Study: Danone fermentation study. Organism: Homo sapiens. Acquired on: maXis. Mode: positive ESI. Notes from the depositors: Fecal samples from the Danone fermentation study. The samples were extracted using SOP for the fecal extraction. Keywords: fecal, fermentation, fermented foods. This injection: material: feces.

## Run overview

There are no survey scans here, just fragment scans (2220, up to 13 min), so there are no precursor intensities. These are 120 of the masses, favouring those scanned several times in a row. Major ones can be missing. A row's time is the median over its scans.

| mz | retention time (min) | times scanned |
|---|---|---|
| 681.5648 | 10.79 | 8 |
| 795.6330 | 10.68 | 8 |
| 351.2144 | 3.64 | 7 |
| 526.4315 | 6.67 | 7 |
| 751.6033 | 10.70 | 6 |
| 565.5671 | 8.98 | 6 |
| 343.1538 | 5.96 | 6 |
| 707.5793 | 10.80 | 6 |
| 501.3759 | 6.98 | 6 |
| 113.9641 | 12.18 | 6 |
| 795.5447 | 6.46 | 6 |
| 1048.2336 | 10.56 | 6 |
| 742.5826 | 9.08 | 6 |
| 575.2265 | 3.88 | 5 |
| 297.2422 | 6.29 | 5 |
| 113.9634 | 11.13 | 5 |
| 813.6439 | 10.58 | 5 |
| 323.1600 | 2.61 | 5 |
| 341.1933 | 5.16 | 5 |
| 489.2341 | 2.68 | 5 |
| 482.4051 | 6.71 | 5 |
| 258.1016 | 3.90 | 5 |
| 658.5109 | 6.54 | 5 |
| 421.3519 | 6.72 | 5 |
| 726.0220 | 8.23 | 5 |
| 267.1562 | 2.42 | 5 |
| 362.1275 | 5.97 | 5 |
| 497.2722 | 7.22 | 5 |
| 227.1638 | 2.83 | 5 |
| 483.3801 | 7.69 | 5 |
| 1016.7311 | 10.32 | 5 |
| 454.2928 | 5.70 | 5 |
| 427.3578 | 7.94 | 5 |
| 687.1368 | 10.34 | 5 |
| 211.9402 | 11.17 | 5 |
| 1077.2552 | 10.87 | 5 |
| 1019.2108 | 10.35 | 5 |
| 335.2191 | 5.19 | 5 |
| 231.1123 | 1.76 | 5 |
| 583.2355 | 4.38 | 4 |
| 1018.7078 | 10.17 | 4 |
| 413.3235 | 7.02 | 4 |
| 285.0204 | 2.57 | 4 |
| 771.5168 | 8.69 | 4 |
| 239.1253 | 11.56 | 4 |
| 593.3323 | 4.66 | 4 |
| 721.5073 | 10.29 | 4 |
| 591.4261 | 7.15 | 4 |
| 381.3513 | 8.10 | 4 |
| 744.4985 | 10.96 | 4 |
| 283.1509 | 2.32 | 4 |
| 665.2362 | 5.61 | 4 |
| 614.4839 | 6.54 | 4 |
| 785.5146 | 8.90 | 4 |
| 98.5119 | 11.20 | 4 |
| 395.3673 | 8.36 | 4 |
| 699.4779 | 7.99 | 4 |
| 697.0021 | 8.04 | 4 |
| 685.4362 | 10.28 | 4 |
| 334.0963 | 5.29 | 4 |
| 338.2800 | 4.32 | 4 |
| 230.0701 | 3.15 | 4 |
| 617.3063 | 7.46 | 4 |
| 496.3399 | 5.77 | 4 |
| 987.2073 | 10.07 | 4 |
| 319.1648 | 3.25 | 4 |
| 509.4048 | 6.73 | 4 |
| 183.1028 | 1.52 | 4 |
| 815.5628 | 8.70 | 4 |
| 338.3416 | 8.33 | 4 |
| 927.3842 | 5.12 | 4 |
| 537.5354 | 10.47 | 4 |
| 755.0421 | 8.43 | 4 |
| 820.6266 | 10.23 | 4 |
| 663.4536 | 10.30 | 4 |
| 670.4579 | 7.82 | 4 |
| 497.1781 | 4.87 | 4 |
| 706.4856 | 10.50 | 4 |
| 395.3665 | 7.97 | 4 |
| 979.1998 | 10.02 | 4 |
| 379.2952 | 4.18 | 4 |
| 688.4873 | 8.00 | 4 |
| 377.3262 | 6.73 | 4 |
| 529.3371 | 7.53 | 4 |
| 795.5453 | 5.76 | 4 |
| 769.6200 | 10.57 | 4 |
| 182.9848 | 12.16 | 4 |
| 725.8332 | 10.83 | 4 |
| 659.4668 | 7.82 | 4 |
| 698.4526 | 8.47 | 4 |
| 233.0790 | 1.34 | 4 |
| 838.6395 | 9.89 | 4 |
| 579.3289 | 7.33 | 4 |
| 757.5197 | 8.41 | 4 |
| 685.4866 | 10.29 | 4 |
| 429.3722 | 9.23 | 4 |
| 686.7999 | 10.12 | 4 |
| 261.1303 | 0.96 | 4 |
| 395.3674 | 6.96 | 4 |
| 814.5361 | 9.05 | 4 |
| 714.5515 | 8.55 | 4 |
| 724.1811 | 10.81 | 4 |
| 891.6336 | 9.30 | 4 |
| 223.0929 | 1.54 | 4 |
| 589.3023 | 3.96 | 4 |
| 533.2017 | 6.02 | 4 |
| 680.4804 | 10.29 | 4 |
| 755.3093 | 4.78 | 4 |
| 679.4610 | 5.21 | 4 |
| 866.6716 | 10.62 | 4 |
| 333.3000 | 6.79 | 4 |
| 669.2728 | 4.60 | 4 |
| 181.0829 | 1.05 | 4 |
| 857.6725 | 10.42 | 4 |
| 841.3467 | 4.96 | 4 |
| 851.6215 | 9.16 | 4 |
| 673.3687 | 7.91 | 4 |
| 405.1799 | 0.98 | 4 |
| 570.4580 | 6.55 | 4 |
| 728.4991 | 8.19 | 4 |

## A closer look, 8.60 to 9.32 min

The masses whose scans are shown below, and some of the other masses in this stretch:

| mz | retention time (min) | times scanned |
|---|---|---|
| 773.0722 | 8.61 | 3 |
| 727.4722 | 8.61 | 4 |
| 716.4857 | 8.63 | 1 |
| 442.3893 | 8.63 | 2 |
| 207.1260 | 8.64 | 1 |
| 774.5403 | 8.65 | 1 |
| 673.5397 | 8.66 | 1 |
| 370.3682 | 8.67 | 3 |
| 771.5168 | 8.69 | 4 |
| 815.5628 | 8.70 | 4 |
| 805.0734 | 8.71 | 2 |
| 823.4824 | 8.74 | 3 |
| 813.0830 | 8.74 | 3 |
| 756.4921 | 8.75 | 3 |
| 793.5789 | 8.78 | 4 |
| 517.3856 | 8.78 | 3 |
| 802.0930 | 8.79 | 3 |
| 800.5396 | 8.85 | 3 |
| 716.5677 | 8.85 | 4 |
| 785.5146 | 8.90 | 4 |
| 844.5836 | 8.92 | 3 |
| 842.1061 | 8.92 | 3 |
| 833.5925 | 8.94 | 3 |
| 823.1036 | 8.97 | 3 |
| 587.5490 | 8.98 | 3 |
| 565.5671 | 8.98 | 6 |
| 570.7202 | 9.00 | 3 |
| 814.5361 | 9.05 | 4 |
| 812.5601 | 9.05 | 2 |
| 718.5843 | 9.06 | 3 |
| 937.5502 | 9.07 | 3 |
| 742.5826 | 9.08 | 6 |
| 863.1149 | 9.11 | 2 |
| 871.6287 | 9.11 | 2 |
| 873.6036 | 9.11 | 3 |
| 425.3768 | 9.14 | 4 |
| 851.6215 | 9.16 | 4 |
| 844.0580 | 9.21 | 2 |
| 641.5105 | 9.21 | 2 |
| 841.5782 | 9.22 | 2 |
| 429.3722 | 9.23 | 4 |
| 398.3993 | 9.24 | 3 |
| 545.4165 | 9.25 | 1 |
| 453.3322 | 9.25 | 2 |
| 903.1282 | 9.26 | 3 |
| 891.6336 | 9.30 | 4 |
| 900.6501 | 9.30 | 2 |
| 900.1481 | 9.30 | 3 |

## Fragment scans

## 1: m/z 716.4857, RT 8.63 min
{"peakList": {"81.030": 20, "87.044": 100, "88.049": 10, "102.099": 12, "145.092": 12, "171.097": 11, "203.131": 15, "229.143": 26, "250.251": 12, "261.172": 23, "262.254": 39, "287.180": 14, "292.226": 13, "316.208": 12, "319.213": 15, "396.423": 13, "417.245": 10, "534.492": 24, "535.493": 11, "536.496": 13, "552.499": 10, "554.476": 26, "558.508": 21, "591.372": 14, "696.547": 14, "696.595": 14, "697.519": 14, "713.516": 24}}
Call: Tentatively the lipid PS 32:1 (C38H72NO10P, [M+H-H2O]+).
Annotated peaks:
558.508 C33H68NO5+
554.476 C33H64NO5+
552.499 C34H66NO4+
319.213 C19H29NO3+•
292.226 C18H30NO2+
287.180 C22H23+
261.172 C16H23NO2+•
250.251 C17H32N+
229.143 C12H21O4+
203.131 C13H17NO+•
87.044 C4H7O2+

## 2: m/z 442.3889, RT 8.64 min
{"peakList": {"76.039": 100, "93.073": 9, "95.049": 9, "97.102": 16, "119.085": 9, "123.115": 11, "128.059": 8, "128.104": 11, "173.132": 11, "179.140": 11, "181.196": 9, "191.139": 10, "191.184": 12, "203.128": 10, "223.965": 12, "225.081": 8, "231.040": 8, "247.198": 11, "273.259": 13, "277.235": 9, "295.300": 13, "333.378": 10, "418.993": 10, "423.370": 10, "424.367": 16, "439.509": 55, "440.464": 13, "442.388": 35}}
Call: Best ion formula, uncertain: C26H52NO4+.

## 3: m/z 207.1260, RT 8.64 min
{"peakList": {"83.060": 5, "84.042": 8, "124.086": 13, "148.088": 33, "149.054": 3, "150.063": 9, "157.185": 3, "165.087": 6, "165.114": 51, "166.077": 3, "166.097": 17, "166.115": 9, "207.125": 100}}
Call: Precursor loses C2H2O to 165.114. No formula scored well. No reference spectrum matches.

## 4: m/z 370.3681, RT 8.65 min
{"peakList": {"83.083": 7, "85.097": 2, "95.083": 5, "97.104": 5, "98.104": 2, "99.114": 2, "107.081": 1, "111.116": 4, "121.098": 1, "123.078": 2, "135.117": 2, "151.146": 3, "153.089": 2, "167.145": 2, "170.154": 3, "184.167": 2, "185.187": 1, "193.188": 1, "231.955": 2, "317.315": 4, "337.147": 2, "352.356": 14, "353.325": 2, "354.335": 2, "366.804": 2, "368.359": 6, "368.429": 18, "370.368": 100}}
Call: Best ion formula, uncertain: C23H48NO2+.

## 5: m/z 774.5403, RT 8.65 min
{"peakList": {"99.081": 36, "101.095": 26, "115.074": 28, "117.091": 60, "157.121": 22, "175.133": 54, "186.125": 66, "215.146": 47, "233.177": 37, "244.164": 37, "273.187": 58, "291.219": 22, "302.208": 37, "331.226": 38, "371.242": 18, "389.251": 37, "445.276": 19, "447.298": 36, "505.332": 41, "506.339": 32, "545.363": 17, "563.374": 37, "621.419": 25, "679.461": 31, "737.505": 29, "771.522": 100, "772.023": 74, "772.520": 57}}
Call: Fragments with one fitting formula: 99.081 C6H11O+. No formula scored well. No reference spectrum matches.

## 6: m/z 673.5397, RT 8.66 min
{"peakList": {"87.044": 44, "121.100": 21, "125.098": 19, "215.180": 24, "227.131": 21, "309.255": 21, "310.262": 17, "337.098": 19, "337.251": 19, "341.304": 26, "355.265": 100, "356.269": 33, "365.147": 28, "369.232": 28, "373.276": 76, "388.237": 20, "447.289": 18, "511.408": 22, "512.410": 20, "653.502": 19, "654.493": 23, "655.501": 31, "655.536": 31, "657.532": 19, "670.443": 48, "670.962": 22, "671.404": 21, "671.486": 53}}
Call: Ion formula C42H73O6+; adduct and structure open. This scan alone may not settle the call.

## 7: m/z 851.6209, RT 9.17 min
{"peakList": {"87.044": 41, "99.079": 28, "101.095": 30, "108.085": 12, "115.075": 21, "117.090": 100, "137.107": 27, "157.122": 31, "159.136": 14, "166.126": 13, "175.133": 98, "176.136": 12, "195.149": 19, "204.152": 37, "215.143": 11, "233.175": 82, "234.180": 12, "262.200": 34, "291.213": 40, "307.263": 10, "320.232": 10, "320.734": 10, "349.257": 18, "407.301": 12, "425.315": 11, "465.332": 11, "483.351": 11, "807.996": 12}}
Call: Fragments with one fitting formula: 137.107 C8H13N2+, 115.075 C6H11O2+, 87.044 C4H7O2+. No formula scored well. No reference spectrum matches.

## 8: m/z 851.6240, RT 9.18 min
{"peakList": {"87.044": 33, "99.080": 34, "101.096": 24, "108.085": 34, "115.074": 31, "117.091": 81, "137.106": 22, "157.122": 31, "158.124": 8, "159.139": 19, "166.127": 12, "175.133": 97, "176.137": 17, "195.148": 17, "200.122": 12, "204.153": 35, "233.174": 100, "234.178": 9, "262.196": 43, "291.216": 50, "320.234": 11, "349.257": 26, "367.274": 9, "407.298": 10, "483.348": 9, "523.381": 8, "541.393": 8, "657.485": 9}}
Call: Fragments with one fitting formula: 157.122 C9H17O2+, 137.106 C8H13N2+, 117.091 C6H13O2+, 99.080 C6H11O+, 87.044 C4H7O2+. No formula scored well. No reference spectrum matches.

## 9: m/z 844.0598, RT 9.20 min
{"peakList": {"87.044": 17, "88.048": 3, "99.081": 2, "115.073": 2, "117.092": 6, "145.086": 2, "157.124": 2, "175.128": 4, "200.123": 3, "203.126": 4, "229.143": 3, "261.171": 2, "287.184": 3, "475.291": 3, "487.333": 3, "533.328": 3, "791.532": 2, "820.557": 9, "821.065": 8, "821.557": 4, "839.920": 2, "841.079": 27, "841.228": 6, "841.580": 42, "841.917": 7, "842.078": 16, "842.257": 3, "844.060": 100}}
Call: Fragments with one fitting formula: 145.086 C7H13O3+, 87.044 C4H7O2+. No formula scored well. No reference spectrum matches.

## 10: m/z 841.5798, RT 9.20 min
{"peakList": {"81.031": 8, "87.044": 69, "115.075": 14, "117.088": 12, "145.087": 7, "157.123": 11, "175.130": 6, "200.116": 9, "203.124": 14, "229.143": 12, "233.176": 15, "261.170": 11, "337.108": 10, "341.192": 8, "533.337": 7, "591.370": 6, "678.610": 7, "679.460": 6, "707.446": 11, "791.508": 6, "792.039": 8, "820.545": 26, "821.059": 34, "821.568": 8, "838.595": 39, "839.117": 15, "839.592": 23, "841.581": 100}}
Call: Precursor loses HF to 821.568. Fragments with one fitting formula: 115.075 C6H11O2+, 87.044 C4H7O2+. No formula scored well. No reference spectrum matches.

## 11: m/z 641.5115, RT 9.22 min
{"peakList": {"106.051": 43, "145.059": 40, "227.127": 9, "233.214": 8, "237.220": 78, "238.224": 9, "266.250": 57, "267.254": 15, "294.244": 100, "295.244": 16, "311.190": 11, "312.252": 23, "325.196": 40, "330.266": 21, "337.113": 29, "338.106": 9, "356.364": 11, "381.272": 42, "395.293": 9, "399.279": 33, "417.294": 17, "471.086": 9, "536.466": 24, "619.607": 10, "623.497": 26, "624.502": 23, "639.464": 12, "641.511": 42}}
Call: Ion formula C36H69N2O7+; adduct and structure open. Likely class: Carboxylic acids and derivatives.
Annotated peaks:
641.511 C36H69N2O7+ precursor
624.502 C36H68N2O6+•
623.497 C36H67N2O6+ (loss of H2O)
536.466 C33H62NO4+
417.294 C21H41N2O6+
381.272 C21H37N2O4+
330.266 C21H34N2O+•
325.196 C13H29N2O7+
312.252 C18H34NO3+
237.220 C16H29O+
227.127 C12H19O4+
145.059 C5H9N2O3+

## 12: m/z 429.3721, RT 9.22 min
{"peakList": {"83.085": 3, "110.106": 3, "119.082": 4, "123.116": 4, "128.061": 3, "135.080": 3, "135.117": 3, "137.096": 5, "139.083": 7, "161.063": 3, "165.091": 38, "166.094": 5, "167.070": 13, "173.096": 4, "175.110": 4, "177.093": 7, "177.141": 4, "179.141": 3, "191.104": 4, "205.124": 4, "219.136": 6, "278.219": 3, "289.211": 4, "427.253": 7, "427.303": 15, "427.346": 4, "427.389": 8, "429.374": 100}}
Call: Fragments with one fitting formula: 167.070 C9H11O3+, 137.096 C9H13O+, 135.080 C9H11O+, 123.116 C9H15+, 83.085 C6H11+. No formula scored well. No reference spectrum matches.

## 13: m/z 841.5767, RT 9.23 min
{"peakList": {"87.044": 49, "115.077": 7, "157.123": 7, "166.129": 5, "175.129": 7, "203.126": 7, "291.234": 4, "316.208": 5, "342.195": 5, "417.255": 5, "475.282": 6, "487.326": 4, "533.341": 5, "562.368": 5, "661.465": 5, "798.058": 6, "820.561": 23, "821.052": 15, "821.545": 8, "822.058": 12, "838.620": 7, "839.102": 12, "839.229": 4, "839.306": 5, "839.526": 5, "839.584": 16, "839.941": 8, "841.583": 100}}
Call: Fragments with one fitting formula: 157.123 C9H17O2+, 87.044 C4H7O2+. No formula scored well. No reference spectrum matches.

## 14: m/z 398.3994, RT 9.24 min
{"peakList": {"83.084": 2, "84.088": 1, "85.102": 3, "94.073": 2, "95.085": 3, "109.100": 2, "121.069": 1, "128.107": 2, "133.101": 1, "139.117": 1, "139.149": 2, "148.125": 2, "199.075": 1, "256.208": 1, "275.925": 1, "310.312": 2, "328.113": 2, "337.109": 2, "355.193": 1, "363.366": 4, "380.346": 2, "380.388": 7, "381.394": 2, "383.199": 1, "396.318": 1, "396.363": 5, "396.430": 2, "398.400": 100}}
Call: Precursor loses H2O to 380.388. Fragments with one fitting formula: 133.101 C10H13+, 128.107 C7H14NO+, 95.085 C7H11+, 85.102 C6H13+. No formula scored well. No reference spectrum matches.

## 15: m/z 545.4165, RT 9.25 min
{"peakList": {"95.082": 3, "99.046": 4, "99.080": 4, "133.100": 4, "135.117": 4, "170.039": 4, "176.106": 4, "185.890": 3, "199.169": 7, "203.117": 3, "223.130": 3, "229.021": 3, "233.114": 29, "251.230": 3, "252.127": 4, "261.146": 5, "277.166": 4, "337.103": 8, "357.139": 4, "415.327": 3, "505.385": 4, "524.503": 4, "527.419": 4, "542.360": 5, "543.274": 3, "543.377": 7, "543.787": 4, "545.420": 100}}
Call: Best ion formula, uncertain: C34H57O5+. This scan alone may not settle the call.

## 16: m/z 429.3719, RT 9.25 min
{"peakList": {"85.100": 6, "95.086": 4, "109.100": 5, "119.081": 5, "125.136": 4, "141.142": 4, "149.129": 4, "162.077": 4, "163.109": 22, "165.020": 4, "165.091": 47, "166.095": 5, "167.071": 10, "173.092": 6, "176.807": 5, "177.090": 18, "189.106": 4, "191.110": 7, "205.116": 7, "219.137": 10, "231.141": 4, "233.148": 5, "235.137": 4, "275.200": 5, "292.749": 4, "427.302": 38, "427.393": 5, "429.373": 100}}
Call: Best ion formula, uncertain: C29H49O2+.

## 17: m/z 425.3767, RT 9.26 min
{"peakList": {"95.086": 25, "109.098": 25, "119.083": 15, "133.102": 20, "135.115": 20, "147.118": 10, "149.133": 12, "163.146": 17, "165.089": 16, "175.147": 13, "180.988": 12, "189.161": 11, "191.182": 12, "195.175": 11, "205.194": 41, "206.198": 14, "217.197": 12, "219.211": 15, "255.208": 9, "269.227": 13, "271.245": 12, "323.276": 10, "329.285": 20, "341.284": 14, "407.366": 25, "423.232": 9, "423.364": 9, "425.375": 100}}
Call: Ion formula C30H49O+; adduct and structure open.

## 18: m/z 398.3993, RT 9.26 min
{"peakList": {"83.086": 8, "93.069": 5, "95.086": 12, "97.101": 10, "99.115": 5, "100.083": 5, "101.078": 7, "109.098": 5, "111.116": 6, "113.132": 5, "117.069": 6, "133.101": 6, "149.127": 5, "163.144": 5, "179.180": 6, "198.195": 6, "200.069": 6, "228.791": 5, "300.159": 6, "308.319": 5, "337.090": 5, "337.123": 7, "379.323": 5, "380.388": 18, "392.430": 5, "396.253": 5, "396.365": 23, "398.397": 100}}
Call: Best ion formula, uncertain: C25H52NO2+.

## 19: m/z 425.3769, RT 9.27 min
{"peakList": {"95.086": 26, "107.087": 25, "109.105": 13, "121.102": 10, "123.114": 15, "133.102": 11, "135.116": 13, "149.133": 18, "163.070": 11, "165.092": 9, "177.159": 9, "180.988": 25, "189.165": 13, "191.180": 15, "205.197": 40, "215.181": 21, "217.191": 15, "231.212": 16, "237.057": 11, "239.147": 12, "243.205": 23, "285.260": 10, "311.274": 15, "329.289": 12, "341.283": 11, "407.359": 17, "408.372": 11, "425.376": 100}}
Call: Ion formula C30H49O+; adduct and structure open.

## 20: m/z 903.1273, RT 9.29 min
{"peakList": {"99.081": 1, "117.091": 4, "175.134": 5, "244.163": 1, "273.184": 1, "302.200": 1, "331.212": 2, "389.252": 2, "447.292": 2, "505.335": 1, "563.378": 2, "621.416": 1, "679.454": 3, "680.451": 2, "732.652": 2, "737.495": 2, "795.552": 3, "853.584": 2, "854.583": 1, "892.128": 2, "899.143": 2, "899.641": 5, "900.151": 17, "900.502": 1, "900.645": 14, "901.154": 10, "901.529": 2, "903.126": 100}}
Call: Fragments with one fitting formula: 117.091 C6H13O2+, 99.081 C6H11O+. No formula scored well. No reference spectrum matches.

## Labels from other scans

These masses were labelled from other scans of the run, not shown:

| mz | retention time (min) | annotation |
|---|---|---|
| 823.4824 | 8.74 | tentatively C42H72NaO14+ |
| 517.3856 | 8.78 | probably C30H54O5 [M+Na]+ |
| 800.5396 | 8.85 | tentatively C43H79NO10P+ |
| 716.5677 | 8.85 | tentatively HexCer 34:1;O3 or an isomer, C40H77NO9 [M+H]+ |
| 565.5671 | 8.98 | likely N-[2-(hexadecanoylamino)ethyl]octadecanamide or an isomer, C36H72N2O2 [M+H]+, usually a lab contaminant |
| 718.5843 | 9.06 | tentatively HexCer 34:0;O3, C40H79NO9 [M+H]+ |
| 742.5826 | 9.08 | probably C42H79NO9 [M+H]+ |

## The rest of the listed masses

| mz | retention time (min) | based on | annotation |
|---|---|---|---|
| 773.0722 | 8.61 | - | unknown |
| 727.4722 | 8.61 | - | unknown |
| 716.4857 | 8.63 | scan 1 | tentatively PS 32:1, C38H72NO10P [M+H-H2O]+ |
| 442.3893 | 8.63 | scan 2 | tentatively C26H52NO4+ |
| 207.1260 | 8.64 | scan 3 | unknown |
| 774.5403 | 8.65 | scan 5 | unknown |
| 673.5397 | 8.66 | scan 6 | probably C42H73O6+ |
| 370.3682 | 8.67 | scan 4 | tentatively C23H48NO2+ |
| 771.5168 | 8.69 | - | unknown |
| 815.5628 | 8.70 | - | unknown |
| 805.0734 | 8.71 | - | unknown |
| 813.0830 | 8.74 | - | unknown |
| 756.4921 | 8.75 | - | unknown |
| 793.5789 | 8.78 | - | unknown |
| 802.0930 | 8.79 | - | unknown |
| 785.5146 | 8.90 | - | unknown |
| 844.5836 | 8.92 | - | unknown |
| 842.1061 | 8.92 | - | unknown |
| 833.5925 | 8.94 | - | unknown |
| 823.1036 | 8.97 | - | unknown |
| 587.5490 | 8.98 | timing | probably [M+Na]+ of the molecule that gives 565.5671 (likely N-[2-(hexadecanoylamino)ethyl]octadecanamide or an isomer), usually a lab contaminant |
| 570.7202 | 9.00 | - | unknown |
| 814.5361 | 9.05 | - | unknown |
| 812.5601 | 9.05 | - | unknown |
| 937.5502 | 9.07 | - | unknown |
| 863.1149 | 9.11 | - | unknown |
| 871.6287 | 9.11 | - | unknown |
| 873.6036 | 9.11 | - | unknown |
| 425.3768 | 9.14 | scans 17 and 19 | probably C30H49O+ |
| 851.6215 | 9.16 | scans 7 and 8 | unknown |
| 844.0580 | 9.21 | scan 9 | unknown |
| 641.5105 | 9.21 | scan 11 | C36H69N2O7+ |
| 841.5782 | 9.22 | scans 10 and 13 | unknown |
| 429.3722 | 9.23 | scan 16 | tentatively C29H49O2+ |
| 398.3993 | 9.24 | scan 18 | tentatively C25H52NO2+ |
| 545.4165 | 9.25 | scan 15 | tentatively C34H57O5+ |
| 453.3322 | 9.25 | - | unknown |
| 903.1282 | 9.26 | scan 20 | unknown |
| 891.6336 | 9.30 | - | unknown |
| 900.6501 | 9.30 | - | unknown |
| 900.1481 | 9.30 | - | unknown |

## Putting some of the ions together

- At 8.98 min, 2 masses probably come from one molecule, likely N-[2-(hexadecanoylamino)ethyl]octadecanamide or an isomer (C36H72N2O2), usually a lab contaminant: 565.5671 [M+H]+ and 587.5490 [M+Na]+.